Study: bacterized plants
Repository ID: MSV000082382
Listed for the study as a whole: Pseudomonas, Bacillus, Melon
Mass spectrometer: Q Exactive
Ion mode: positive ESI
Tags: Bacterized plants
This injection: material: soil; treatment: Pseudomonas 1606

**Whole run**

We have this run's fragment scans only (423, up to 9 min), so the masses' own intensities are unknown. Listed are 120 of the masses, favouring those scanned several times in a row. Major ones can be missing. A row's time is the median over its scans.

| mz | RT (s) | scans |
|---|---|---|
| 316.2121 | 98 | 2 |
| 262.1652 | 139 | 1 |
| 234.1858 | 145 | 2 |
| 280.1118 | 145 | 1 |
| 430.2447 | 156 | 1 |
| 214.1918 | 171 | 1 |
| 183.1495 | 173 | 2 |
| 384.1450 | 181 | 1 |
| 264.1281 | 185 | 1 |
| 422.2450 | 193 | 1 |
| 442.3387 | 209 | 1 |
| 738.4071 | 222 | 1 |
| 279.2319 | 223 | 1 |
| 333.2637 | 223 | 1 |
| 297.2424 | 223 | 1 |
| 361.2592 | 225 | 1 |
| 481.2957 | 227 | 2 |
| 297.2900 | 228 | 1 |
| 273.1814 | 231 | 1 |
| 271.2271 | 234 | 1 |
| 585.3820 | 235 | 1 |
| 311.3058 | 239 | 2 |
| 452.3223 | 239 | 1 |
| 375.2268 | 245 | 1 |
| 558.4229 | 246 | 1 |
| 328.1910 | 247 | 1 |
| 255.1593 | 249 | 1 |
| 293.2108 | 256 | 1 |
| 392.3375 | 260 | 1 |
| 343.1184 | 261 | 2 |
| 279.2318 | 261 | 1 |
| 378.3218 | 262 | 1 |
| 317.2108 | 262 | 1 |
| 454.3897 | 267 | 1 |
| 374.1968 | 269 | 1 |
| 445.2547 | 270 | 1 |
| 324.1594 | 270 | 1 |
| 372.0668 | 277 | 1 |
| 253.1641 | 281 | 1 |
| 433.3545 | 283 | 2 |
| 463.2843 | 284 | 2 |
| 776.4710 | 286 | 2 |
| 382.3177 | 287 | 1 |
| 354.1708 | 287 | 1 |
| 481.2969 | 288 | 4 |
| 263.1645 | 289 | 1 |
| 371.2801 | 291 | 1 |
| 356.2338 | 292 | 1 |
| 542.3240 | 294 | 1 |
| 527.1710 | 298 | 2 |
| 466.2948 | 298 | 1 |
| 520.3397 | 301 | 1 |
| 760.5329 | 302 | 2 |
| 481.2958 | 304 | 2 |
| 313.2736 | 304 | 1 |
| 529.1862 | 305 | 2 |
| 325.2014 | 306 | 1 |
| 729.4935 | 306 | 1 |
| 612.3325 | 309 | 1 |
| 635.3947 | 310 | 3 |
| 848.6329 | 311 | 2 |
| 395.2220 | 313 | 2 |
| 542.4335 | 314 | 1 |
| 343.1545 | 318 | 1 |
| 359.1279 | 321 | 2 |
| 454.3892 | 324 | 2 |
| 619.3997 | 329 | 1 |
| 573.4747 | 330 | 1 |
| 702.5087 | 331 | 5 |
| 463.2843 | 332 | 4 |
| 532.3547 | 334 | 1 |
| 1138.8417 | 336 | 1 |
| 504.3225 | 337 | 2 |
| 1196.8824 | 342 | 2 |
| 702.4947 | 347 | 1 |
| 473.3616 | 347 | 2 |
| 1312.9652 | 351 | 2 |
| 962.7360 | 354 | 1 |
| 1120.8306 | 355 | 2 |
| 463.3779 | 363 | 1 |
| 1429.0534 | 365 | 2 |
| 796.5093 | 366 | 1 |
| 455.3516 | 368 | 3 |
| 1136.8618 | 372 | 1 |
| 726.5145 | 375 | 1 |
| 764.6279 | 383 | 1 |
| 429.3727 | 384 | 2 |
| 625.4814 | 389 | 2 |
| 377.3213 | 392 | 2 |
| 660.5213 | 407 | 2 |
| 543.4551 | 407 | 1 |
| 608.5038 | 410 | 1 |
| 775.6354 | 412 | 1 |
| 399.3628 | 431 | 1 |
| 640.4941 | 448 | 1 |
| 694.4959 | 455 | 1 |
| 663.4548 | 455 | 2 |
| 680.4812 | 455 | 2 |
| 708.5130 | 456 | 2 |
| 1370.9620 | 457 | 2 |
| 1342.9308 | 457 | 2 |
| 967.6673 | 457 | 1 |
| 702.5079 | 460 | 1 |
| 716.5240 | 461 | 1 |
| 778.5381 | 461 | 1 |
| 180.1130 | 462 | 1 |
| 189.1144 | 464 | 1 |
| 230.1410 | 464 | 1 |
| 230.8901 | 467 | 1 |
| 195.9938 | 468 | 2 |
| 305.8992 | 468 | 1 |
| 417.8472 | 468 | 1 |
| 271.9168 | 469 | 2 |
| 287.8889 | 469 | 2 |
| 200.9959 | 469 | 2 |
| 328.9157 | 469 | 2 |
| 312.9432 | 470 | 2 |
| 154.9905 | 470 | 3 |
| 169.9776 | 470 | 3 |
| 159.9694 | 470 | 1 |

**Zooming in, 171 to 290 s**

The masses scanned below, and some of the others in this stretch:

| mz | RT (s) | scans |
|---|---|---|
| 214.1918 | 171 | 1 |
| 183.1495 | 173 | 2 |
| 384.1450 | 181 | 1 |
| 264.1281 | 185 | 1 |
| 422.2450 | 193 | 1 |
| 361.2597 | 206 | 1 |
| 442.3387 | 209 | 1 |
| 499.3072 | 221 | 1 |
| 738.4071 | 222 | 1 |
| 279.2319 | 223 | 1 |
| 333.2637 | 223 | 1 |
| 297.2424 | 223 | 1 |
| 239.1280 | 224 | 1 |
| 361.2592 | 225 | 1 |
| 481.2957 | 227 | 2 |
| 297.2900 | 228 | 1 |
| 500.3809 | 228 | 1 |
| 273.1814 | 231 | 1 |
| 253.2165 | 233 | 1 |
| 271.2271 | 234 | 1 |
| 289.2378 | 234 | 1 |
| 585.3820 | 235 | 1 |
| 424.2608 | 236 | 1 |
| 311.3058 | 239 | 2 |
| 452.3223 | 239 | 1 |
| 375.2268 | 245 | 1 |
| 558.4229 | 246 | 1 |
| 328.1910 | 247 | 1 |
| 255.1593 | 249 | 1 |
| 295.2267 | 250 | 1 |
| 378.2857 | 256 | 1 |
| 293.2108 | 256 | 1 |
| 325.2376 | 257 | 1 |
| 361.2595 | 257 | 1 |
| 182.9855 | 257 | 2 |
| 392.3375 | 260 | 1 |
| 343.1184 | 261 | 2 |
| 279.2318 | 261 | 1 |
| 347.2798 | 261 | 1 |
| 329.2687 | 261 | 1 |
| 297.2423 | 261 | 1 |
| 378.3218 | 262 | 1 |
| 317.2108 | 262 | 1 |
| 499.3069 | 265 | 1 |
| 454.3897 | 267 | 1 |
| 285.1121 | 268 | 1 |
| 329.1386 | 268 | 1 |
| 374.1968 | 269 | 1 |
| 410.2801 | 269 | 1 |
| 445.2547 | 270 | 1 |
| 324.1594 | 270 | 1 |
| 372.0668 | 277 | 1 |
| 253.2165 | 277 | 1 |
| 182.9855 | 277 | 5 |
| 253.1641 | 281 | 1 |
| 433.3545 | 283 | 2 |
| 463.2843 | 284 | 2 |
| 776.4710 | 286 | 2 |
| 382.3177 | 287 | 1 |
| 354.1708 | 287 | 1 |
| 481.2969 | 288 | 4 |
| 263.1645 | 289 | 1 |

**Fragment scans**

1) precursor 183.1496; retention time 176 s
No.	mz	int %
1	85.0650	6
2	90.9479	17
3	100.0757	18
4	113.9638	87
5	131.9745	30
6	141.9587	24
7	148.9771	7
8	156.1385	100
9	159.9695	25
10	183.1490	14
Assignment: The ion is C10H19N2O+. This scan alone may not settle the call. Some main peaks are unassigned, so the spectrum may be mixed.

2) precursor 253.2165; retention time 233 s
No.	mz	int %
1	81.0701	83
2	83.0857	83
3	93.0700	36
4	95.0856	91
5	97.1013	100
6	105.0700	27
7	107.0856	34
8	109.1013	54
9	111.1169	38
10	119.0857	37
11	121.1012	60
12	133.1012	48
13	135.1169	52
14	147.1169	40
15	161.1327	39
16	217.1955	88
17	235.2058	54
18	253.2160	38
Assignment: The ion is C16H29O2+. Estimated probability 1.00. Likely class: Fatty Acyls.
Fragment ions: m/z 81.0701 C6H9+; m/z 83.0857 C6H11+; m/z 93.0700 C7H9+; m/z 95.0856 C7H11+; m/z 97.1013 C7H13+; m/z 105.0700 C8H9+; m/z 107.0856 C8H11+; m/z 109.1013 C8H13+; m/z 111.1169 C8H15+; m/z 119.0857 C9H11+; m/z 121.1012 C9H13+; m/z 133.1012 C10H13+; m/z 135.1169 C10H15+; m/z 217.1955 C16H25+; m/z 235.2058 C16H27O+; m/z 253.2160 C16H29O2+ (precursor)

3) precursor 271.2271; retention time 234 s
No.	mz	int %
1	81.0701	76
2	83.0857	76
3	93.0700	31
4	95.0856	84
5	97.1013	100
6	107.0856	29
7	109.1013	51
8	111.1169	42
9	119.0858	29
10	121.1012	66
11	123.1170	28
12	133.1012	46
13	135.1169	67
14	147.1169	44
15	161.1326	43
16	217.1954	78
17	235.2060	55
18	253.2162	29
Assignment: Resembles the [M+H]+ spectrum of 12-Hydroxy lauric acid (O=C(O)CCCCCCCCCCCO, m/z 217.1798); the precursor differs by +C4H6. 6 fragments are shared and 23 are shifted. Formula C16H30O3, [M+H]+. Treat the relationship as a lead only.
Fragment ions: m/z 81.0701 C6H9+; m/z 83.0857 C6H11+; m/z 93.0700 C7H9+; m/z 95.0856 C7H11+; m/z 97.1013 C7H13+; m/z 107.0856 C8H11+; m/z 109.1013 C8H13+; m/z 111.1169 C8H15+; m/z 121.1012 C9H13+; m/z 123.1170 C9H15+; m/z 133.1012 C10H13+; m/z 135.1169 C10H15+; m/z 147.1169 C11H15+; m/z 217.1954 C16H25+; m/z 235.2060 C16H27O+; m/z 253.2162 C16H29O2+

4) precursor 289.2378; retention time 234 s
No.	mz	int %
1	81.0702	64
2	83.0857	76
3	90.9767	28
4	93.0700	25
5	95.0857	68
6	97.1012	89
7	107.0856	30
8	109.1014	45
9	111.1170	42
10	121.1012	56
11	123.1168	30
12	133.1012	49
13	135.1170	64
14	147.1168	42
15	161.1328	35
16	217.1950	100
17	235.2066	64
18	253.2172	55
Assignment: Ion C16H33O4+, likely [M+H]+ of C16H32O4; structure open. Estimated probability 0.97.
Fragment ions: m/z 81.0702 C6H9+; m/z 83.0857 C6H11+; m/z 93.0700 C7H9+; m/z 95.0857 C7H11+; m/z 97.1012 C7H13+; m/z 107.0856 C8H11+; m/z 109.1014 C8H13+; m/z 111.1170 C8H15+; m/z 121.1012 C9H13+; m/z 123.1168 C9H15+; m/z 133.1012 C10H13+; m/z 135.1170 C10H15+; m/z 147.1168 C11H15+; m/z 217.1950 C16H25+; m/z 235.2066 C16H27O+; m/z 253.2172 C16H29O2+

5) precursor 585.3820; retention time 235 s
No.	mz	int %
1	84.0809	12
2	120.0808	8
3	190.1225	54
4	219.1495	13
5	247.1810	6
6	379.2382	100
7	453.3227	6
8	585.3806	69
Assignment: Fragments with one fitting formula: 120.0808 C8H10N+, 84.0809 C5H10N+.

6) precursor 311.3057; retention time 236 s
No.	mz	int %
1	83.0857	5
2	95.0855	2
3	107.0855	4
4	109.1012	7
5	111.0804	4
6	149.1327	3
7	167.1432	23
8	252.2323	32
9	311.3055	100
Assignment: The ion is C19H39N2O+. Estimated probability 0.95.
Fragment ions: m/z 83.0857 C6H11+; m/z 95.0855 C7H11+; m/z 107.0855 C8H11+; m/z 109.1012 C8H13+; m/z 111.0804 C7H11O+; m/z 149.1327 C11H17+; m/z 167.1432 C11H19O+; m/z 252.2323 C16H30NO+; m/z 311.3055 C19H39N2O+ (precursor)

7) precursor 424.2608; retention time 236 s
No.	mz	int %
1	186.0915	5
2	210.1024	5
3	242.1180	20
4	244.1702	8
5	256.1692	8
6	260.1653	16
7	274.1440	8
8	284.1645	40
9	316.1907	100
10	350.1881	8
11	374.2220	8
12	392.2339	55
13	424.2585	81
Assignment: Ion C25H34N3O3+, likely [M+H]+ of C25H33N3O3; structure open. Estimated probability 0.85.
Fragment ions: m/z 186.0915 C12H12NO+; m/z 210.1024 C13H12N3+; m/z 242.1180 C15H16NO2+; m/z 244.1702 C16H22NO+; m/z 256.1692 C17H22NO+; m/z 260.1653 C16H22NO2+; m/z 274.1440 C16H20NO3+; m/z 284.1645 C18H22NO2+; m/z 316.1907 C19H26NO3+; m/z 374.2220 C24H28N3O+; m/z 392.2339 C24H30N3O2+; m/z 424.2585 C25H34N3O3+ (precursor)

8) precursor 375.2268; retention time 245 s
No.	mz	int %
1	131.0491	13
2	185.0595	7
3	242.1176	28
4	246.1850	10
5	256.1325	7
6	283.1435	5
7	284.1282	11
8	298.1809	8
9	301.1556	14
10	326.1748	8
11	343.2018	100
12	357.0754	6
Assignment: Ion C21H31N2O4+, likely [M+H]+ of C21H30N2O4; structure open. Estimated probability 0.84.
Fragment ions: m/z 131.0491 C9H7O+; m/z 185.0595 C12H9O2+; m/z 242.1176 C15H16NO2+; m/z 246.1850 C16H24NO+; m/z 256.1325 C16H18NO2+; m/z 298.1809 C19H24NO2+; m/z 301.1556 C17H21N2O3+; m/z 326.1748 C20H24NO3+; m/z 343.2018 C20H27N2O3+

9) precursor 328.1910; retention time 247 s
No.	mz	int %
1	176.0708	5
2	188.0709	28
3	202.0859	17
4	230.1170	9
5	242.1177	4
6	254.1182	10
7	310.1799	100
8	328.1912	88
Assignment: The ion is C20H26NO3+. Estimated probability 0.99. Likely class: Quinolines and derivatives.
Fragment ions: m/z 176.0708 C10H10NO2+; m/z 188.0709 C11H10NO2+; m/z 202.0859 C12H12NO2+; m/z 230.1170 C14H16NO2+; m/z 242.1177 C15H16NO2+; m/z 254.1182 C16H16NO2+; m/z 310.1799 C20H24NO2+; m/z 328.1912 C20H26NO3+ (precursor)

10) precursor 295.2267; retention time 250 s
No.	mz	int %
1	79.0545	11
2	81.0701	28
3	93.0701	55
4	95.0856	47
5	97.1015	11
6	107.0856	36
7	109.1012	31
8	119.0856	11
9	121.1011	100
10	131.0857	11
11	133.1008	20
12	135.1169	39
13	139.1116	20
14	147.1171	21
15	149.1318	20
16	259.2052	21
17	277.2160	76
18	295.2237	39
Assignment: The ion is C18H31O3+. Estimated probability 1.00.
Fragment ions: m/z 79.0545 C6H7+; m/z 81.0701 C6H9+; m/z 93.0701 C7H9+; m/z 95.0856 C7H11+; m/z 97.1015 C7H13+; m/z 107.0856 C8H11+; m/z 109.1012 C8H13+; m/z 119.0856 C9H11+; m/z 121.1011 C9H13+; m/z 131.0857 C10H11+; m/z 133.1008 C10H13+; m/z 135.1169 C10H15+; m/z 139.1116 C9H15O+; m/z 147.1171 C11H15+; m/z 149.1318 C11H17+; m/z 259.2052 C18H27O+; m/z 277.2160 C18H29O2+; m/z 295.2237 C18H31O3+ (precursor)

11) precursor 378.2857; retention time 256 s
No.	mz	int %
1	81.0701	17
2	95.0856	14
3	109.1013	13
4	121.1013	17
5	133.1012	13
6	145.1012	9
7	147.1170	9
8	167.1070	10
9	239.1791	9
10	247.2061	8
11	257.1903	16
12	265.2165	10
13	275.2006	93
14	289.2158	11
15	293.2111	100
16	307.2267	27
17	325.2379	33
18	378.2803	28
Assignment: Ion C19H40NO6+, likely [M+NH4]+ of C19H36O6; structure open. Estimated probability 0.98. Likely class: Fatty Acyls.
Fragment ions: m/z 81.0701 C6H9+; m/z 95.0856 C7H11+; m/z 109.1013 C8H13+; m/z 121.1013 C9H13+; m/z 133.1012 C10H13+; m/z 145.1012 C11H13+; m/z 147.1170 C11H15+; m/z 167.1070 C10H15O2+; m/z 247.2061 C17H27O+; m/z 265.2165 C17H29O2+; m/z 275.2006 C18H27O2+; m/z 289.2158 C19H29O2+; m/z 293.2111 C18H29O3+; m/z 307.2267 C19H31O3+; m/z 325.2379 C19H33O4+

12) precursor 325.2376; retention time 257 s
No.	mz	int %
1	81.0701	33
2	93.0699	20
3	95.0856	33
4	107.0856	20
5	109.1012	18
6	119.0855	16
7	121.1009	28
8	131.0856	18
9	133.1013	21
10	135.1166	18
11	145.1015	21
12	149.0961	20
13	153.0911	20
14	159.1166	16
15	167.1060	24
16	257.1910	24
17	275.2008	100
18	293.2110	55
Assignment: Appears at about the same time as scan 11, and the two masses fit one molecule, C19H36O6, as [M+NH4]+ there and [M+H-2H2O]+ here. So this ion is probably C19H33O4+.
Fragment ions: m/z 81.0701 C6H9+; m/z 93.0699 C7H9+; m/z 95.0856 C7H11+; m/z 107.0856 C8H11+; m/z 109.1012 C8H13+; m/z 119.0855 C9H11+; m/z 121.1009 C9H13+; m/z 131.0856 C10H11+; m/z 133.1013 C10H13+; m/z 135.1166 C10H15+; m/z 145.1015 C11H13+; m/z 149.0961 C10H13O+; m/z 159.1166 C12H15+; m/z 257.1910 C18H25O+; m/z 275.2008 C18H27O2+; m/z 293.2110 C18H29O3+

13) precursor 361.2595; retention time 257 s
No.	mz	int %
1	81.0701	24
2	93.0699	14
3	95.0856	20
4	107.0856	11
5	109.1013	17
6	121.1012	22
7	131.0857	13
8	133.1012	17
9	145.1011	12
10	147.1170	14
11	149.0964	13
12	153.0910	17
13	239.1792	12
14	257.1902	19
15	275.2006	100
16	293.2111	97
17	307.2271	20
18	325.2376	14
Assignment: Appears at about the same time as scan 11, and the two masses fit one molecule, C19H36O6, as [M+NH4]+ there and [M+H]+ here. The ion is then C19H37O6+.
Fragment ions: m/z 81.0701 C6H9+; m/z 93.0699 C7H9+; m/z 95.0856 C7H11+; m/z 107.0856 C8H11+; m/z 109.1013 C8H13+; m/z 121.1012 C9H13+; m/z 131.0857 C10H11+; m/z 133.1012 C10H13+; m/z 145.1011 C11H13+; m/z 147.1170 C11H15+; m/z 149.0964 C10H13O+; m/z 153.0910 C9H13O2+; m/z 257.1902 C18H25O+; m/z 275.2006 C18H27O2+; m/z 293.2111 C18H29O3+; m/z 307.2271 C19H31O3+; m/z 325.2376 C19H33O4+

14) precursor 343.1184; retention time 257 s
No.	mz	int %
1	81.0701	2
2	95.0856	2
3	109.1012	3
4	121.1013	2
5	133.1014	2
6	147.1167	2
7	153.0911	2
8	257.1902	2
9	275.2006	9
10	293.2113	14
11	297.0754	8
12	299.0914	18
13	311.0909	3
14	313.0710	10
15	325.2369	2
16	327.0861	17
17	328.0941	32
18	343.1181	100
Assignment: Ion C19H19O6+, likely [M+H]+ of C19H18O6; structure open. Estimated probability 0.97. Likely class: Flavonoids.
Fragment ions: m/z 81.0701 C6H9+; m/z 95.0856 C7H11+; m/z 109.1012 C8H13+; m/z 121.1013 C9H13+; m/z 133.1014 C10H13+; m/z 147.1167 C11H15+; m/z 153.0911 C9H13O2+; m/z 297.0754 C17H13O5+; m/z 299.0914 C17H15O5+; m/z 311.0909 C18H15O5+; m/z 313.0710 C17H13O6+; m/z 327.0861 C18H15O6+; m/z 328.0941 C18H16O6+•; m/z 343.1181 C19H19O6+ (precursor)

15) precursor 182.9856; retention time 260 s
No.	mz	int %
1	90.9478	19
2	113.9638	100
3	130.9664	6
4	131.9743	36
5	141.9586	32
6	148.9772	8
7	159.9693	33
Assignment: Reads as inorganic or metal-containing ion. Estimated probability 0.80.

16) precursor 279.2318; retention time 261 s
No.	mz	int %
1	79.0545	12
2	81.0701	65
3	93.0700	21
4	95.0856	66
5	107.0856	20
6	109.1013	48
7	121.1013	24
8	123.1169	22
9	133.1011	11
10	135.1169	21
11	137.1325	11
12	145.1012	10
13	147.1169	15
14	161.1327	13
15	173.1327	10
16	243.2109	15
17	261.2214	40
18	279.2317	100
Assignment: The ion is C18H31O2+. Estimated probability 1.00. Likely class: Fatty Acyls.
Fragment ions: m/z 79.0545 C6H7+; m/z 81.0701 C6H9+; m/z 93.0700 C7H9+; m/z 95.0856 C7H11+; m/z 107.0856 C8H11+; m/z 109.1013 C8H13+; m/z 121.1013 C9H13+; m/z 123.1169 C9H15+; m/z 133.1011 C10H13+; m/z 135.1169 C10H15+; m/z 137.1325 C10H17+; m/z 145.1012 C11H13+; m/z 147.1169 C11H15+; m/z 161.1327 C12H17+; m/z 243.2109 C18H27+; m/z 261.2214 C18H29O+; m/z 279.2317 C18H31O2+ (precursor)

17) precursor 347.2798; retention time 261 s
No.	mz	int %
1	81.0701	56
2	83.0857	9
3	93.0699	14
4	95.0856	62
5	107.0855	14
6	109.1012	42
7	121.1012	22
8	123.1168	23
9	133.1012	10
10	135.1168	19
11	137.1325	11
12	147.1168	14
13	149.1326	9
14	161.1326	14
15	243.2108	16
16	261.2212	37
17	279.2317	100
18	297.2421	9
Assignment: Ion C19H39O5+, likely [M+H]+ of C19H38O5; structure open. Estimated probability 1.00. Likely class: Fatty Acyls.
Fragment ions: m/z 81.0701 C6H9+; m/z 83.0857 C6H11+; m/z 93.0699 C7H9+; m/z 95.0856 C7H11+; m/z 107.0855 C8H11+; m/z 109.1012 C8H13+; m/z 121.1012 C9H13+; m/z 123.1168 C9H15+; m/z 133.1012 C10H13+; m/z 135.1168 C10H15+; m/z 137.1325 C10H17+; m/z 147.1168 C11H15+; m/z 149.1326 C11H17+; m/z 161.1326 C12H17+; m/z 243.2108 C18H27+; m/z 261.2212 C18H29O+; m/z 279.2317 C18H31O2+; m/z 297.2421 C18H33O3+
Chance of each structure for C19H38O5 [M+H]+: methyl 9,10,18-trihydroxyoctadecanoate, COC(=O)CCCCCCCC(O)C(O)CCCCCCCCO, p=0.04; 9,18-dihydroxy-10-methoxyoctadecanoic acid, COC(CCCCCCCCO)C(O)CCCCCCCC(=O)O, p=0.04; 10,18-dihydroxy-9-methoxyoctadecanoic acid, COC(CCCCCCCC(=O)O)C(O)CCCCCCCCO, p=0.04; other, p=0.88

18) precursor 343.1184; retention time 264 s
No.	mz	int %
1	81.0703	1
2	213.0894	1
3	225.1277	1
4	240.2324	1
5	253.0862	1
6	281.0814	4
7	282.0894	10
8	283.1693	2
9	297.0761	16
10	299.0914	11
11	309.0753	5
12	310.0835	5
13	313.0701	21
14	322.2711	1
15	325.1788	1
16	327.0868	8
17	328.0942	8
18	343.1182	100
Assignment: Ion C19H19O6+, likely [M+H]+ of C19H18O6; structure open. Estimated probability 0.99. Likely class: Flavonoids.
Fragment ions: m/z 81.0703 C6H9+; m/z 225.1277 C16H17O+; m/z 253.0862 C16H13O3+; m/z 281.0814 C17H13O4+; m/z 282.0894 C17H14O4+•; m/z 297.0761 C17H13O5+; m/z 299.0914 C17H15O5+; m/z 309.0753 C18H13O5+; m/z 310.0835 C18H14O5+•; m/z 313.0701 C17H13O6+; m/z 327.0868 C18H15O6+; m/z 328.0942 C18H16O6+•; m/z 343.1182 C19H19O6+ (precursor)
Chance of each structure for C19H18O6 [M+H]+: zapotin, COc1cccc(OC)c1-c1cc(=O)c2c(OC)c(OC)ccc2o1, p=0.11; other, p=0.89

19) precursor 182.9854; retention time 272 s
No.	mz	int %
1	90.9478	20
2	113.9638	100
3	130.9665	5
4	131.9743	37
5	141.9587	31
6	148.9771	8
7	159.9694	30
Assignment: Reads as inorganic or metal-containing ion. Estimated probability 0.80.

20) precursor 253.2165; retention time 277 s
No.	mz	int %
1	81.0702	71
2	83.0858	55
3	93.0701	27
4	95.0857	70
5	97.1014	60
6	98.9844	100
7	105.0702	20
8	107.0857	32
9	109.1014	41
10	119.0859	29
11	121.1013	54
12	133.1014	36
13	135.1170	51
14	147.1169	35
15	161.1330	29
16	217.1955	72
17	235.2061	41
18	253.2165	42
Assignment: The ion is C16H29O2+. Estimated probability 1.00.
Fragment ions: m/z 81.0702 C6H9+; m/z 83.0858 C6H11+; m/z 93.0701 C7H9+; m/z 95.0857 C7H11+; m/z 97.1014 C7H13+; m/z 105.0702 C8H9+; m/z 107.0857 C8H11+; m/z 109.1014 C8H13+; m/z 119.0859 C9H11+; m/z 121.1013 C9H13+; m/z 133.1014 C10H13+; m/z 135.1170 C10H15+; m/z 217.1955 C16H25+; m/z 235.2061 C16H27O+; m/z 253.2165 C16H29O2+ (precursor)

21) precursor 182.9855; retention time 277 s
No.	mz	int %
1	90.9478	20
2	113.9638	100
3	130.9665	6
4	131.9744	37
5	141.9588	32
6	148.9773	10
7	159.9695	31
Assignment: Reads as inorganic or metal-containing ion. Estimated probability 0.80.

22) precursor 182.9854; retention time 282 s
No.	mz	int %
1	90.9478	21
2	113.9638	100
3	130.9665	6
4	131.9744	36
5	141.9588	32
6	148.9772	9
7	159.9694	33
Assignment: Reads as inorganic or metal-containing ion. Estimated probability 0.80.

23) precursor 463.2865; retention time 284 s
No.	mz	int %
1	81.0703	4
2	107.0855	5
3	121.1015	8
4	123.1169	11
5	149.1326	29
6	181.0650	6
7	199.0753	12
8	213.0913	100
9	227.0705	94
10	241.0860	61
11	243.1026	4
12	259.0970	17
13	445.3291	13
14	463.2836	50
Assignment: Best ion formula, uncertain: C30H39O4+. Another ion of the same compound would help confirm this. Estimated probability 0.75.
Fragment ions: m/z 81.0703 C6H9+; m/z 107.0855 C8H11+; m/z 121.1015 C9H13+; m/z 123.1169 C9H15+; m/z 149.1326 C11H17+; m/z 181.0650 C13H9O+; m/z 199.0753 C13H11O2+; m/z 213.0913 C14H13O2+; m/z 227.0705 C14H11O3+; m/z 241.0860 C15H13O3+; m/z 243.1026 C15H15O3+; m/z 259.0970 C15H15O4+; m/z 463.2836 C30H39O4+ (precursor)

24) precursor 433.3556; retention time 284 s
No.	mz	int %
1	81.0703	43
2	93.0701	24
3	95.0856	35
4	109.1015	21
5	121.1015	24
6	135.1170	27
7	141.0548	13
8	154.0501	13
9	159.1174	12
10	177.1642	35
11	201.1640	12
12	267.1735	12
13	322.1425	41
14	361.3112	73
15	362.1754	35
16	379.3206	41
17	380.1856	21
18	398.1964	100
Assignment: Best ion formula, uncertain: C24H49O6+. This scan alone may not settle the call. Estimated probability 0.57.
Fragment ions: m/z 81.0703 C6H9+; m/z 93.0701 C7H9+; m/z 95.0856 C7H11+; m/z 109.1015 C8H13+; m/z 121.1015 C9H13+; m/z 135.1170 C10H15+; m/z 141.0548 C7H9O3+; m/z 159.1174 C12H15+; m/z 177.1642 C13H21+; m/z 201.1640 C15H21+; m/z 361.3112 C24H41O2+; m/z 379.3206 C24H43O3+

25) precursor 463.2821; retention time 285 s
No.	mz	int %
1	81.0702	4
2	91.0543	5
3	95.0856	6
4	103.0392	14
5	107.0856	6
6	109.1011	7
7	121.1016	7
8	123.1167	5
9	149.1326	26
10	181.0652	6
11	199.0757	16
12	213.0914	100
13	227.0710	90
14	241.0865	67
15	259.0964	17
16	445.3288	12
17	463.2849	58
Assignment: Best ion formula, uncertain: C30H39O4+. Another ion of the same compound would help confirm this. Estimated probability 0.55.
Fragment ions: m/z 81.0702 C6H9+; m/z 91.0543 C7H7+; m/z 95.0856 C7H11+; m/z 103.0392 C4H7O3+; m/z 107.0856 C8H11+; m/z 109.1011 C8H13+; m/z 121.1016 C9H13+; m/z 123.1167 C9H15+; m/z 149.1326 C11H17+; m/z 181.0652 C13H9O+; m/z 199.0757 C13H11O2+; m/z 213.0914 C14H13O2+; m/z 227.0710 C14H11O3+; m/z 241.0865 C15H13O3+; m/z 259.0964 C15H15O4+; m/z 463.2849 C30H39O4+ (precursor)

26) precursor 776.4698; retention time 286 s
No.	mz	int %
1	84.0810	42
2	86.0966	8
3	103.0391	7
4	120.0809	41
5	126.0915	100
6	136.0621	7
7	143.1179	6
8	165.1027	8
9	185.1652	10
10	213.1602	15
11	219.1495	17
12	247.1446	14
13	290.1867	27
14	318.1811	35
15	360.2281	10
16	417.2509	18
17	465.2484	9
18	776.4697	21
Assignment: Fragments with one fitting formula: 120.0809 C8H10N+, 103.0391 C4H7O3+, 86.0966 C5H12N+, 84.0810 C5H10N+. Commonly read as 120.0809 (phenylalanine immonium), 84.0810 (lysine or pipecolate immonium), though other structures fit.

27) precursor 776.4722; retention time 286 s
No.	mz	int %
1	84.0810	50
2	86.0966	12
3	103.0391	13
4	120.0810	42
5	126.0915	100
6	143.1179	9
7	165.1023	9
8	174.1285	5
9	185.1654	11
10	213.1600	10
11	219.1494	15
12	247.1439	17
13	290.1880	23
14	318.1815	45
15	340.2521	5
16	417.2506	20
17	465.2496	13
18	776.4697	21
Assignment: Fragments with one fitting formula: 120.0810 C8H10N+, 103.0391 C4H7O3+, 86.0966 C5H12N+, 84.0810 C5H10N+. Commonly read as 120.0810 (phenylalanine immonium), 84.0810 (lysine or pipecolate immonium), though other structures fit.

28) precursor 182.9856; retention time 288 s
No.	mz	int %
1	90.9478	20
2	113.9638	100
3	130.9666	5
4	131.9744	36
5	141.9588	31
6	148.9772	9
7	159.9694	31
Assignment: Reads as inorganic or metal-containing ion. Estimated probability 0.80.

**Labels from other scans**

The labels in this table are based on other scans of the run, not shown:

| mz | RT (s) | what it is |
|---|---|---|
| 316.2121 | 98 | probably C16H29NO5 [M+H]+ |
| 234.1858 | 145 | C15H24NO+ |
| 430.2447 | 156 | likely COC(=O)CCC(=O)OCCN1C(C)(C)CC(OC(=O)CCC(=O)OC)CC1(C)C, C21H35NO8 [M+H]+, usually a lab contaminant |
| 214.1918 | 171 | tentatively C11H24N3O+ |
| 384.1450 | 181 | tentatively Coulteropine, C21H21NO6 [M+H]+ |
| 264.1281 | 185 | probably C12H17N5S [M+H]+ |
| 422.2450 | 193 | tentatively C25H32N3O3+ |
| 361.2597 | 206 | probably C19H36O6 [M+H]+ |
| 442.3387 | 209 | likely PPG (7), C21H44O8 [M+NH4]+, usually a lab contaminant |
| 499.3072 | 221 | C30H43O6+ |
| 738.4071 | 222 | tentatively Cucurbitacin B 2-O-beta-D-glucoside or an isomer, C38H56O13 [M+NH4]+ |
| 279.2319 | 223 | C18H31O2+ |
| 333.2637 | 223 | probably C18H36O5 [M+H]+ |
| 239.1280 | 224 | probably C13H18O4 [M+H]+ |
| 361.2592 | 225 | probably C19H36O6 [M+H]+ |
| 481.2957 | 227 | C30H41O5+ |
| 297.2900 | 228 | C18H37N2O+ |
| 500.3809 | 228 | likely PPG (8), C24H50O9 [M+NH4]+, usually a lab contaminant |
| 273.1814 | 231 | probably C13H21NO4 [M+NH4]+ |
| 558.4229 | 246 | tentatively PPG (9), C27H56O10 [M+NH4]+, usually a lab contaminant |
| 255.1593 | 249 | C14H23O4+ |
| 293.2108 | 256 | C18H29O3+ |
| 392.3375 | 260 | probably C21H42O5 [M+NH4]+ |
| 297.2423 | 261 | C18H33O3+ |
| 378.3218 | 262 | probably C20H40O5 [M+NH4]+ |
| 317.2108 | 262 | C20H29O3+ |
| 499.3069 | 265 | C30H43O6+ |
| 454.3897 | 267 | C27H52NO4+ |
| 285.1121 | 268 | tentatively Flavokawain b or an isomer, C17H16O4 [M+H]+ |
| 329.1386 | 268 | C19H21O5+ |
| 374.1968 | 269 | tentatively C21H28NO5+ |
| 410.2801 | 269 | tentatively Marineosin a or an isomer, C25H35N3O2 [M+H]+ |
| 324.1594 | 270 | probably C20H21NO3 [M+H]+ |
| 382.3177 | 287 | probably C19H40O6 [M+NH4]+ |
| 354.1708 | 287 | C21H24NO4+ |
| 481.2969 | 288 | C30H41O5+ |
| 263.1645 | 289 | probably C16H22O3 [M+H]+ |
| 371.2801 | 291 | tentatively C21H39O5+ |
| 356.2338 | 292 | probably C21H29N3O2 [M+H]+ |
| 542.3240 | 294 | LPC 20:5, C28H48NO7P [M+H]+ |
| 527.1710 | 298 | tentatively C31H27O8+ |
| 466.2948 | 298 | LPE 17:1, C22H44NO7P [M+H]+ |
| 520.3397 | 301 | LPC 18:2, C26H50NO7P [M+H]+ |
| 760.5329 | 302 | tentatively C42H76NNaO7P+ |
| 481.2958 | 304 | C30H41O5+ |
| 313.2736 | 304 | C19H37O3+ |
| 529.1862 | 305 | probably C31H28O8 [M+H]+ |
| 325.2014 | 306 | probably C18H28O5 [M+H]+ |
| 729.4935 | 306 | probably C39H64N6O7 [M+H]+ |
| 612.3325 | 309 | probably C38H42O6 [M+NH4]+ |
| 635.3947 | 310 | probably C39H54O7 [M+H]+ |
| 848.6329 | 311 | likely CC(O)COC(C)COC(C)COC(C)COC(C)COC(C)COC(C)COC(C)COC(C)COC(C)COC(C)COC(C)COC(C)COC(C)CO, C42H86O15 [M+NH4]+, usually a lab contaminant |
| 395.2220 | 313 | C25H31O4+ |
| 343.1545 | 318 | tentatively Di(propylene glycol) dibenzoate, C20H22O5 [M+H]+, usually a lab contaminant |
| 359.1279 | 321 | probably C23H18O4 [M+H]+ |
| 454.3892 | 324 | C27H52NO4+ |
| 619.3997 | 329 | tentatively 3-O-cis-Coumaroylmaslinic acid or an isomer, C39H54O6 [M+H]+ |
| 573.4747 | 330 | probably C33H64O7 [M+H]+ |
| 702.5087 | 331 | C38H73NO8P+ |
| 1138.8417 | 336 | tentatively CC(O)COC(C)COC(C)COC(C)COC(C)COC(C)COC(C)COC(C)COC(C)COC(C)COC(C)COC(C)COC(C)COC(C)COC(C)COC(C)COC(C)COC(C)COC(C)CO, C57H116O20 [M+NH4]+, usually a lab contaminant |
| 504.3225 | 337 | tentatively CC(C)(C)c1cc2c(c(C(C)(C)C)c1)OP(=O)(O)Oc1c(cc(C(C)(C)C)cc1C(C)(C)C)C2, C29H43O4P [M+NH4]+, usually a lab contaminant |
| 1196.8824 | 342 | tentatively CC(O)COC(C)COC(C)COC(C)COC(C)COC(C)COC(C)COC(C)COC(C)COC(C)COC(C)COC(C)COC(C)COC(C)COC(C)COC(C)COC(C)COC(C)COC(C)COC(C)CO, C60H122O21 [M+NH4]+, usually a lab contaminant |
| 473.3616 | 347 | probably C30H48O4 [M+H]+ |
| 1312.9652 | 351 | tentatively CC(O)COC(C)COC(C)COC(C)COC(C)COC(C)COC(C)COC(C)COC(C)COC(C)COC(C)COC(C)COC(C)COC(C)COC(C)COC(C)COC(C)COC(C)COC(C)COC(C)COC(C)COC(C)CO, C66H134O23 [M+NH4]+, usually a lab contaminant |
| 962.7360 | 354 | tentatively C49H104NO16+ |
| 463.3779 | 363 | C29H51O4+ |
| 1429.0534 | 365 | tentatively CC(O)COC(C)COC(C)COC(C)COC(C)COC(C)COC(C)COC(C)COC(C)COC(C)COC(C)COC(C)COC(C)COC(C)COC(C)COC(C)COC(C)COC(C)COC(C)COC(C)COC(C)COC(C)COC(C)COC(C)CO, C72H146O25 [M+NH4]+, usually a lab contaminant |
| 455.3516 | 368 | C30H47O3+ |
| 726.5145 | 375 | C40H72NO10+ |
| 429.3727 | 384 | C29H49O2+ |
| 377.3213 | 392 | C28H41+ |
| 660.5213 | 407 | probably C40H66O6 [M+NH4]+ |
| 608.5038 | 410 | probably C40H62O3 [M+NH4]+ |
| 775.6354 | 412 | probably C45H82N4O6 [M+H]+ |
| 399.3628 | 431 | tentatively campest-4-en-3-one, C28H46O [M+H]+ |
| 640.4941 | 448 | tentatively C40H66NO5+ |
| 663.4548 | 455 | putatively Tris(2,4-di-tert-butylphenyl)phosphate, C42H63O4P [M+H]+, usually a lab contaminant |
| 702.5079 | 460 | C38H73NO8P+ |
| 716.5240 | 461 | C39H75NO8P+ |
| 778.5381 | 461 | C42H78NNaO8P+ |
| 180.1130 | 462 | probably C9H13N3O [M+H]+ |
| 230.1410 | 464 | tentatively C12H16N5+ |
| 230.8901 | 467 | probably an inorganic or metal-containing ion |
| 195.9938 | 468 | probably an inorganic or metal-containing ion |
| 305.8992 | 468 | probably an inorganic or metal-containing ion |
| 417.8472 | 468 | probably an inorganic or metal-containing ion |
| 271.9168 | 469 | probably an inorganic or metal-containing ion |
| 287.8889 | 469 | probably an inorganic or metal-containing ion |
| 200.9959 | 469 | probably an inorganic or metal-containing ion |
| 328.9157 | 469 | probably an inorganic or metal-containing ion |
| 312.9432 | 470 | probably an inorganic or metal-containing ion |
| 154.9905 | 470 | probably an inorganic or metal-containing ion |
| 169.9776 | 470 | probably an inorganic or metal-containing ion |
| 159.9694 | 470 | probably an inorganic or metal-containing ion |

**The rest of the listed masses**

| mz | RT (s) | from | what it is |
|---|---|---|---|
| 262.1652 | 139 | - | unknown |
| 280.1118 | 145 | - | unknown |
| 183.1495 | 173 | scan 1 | probably C10H19N2O+ (the spectrum may be mixed) |
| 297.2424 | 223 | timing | probably [M+H-2H2O]+ of the molecule that gives 333.2637 (C18H36O5) |
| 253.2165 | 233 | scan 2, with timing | probably [M+H-2H2O]+ of the molecule that gives 289.2378 (C16H32O4) |
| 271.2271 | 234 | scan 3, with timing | probably [M+H-H2O]+ of the molecule that gives 289.2378 (C16H32O4) |
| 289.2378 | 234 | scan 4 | probably C16H32O4 [M+H]+ |
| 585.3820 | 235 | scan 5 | unknown |
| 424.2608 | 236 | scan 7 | probably C25H33N3O3 [M+H]+ |
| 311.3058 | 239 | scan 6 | C19H39N2O+ |
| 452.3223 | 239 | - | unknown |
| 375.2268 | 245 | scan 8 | probably C21H30N2O4 [M+H]+ |
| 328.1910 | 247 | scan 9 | C20H26NO3+ |
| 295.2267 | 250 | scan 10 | C18H31O3+ |
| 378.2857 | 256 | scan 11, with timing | probably [M+NH4]+ of the molecule that gives 361.2595 (C19H36O6) |
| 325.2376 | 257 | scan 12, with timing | probably [M+H-2H2O]+ of the molecule that gives 361.2595 (C19H36O6) |
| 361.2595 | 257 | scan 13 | probably C19H36O6 [M+H]+ |
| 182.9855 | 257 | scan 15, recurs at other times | probably an inorganic or metal-containing ion (perhaps background, or a peak's tail) |
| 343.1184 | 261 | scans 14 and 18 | probably C19H18O6 [M+H]+ |
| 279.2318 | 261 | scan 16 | C18H31O2+ |
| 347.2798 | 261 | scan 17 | probably C19H38O5 [M+H]+ |
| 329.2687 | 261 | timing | probably [M+H-H2O]+ of the molecule that gives 347.2798 (C19H38O5) |
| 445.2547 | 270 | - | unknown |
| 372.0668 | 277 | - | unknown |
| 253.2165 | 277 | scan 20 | C16H29O2+ |
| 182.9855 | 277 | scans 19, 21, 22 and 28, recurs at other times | probably an inorganic or metal-containing ion (perhaps background, or a peak's tail) |
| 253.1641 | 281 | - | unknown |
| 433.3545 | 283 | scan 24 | tentatively C24H49O6+ |
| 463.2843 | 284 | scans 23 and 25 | tentatively C30H39O4+ |
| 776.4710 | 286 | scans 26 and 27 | unknown |
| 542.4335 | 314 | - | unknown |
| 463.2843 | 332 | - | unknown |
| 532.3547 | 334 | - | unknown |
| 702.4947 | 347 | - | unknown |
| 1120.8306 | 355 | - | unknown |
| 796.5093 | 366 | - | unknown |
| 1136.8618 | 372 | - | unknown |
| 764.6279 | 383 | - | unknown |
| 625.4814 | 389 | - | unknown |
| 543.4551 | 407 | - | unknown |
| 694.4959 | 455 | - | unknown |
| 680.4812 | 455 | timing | probably [M+NH4]+ of the molecule that gives 663.4548 (putatively Tris(2,4-di-tert-butylphenyl)phosphate), usually a lab contaminant |
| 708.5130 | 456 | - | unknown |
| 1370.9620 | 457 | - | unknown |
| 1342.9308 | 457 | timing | probably [2M+NH4]+ of the molecule that gives 663.4548 (putatively Tris(2,4-di-tert-butylphenyl)phosphate), usually a lab contaminant |
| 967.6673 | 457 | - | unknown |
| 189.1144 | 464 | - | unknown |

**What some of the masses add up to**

- At 223 s, 2 masses probably come from one molecule, C18H36O5: 333.2637 [M+H]+ and 297.2424 [M+H-2H2O]+.
- At 234 s, 3 masses probably come from one molecule, C16H32O4: 289.2378 [M+H]+, 271.2271 [M+H-H2O]+ and 253.2165 [M+H-2H2O]+.
- At 257 s, 3 masses probably come from one molecule, C19H36O6: 361.2595 [M+H]+, 378.2857 [M+NH4]+ and 325.2376 [M+H-2H2O]+.
- At 261 s, 2 masses probably come from one molecule, C19H38O5: 347.2798 [M+H]+ and 329.2687 [M+H-H2O]+.
- At 455 s, 3 masses probably come from one molecule, putatively Tris(2,4-di-tert-butylphenyl)phosphate (C42H63O4P), usually a lab contaminant: 663.4548 [M+H]+, 680.4812 [M+NH4]+ and 1342.9308 [2M+NH4]+.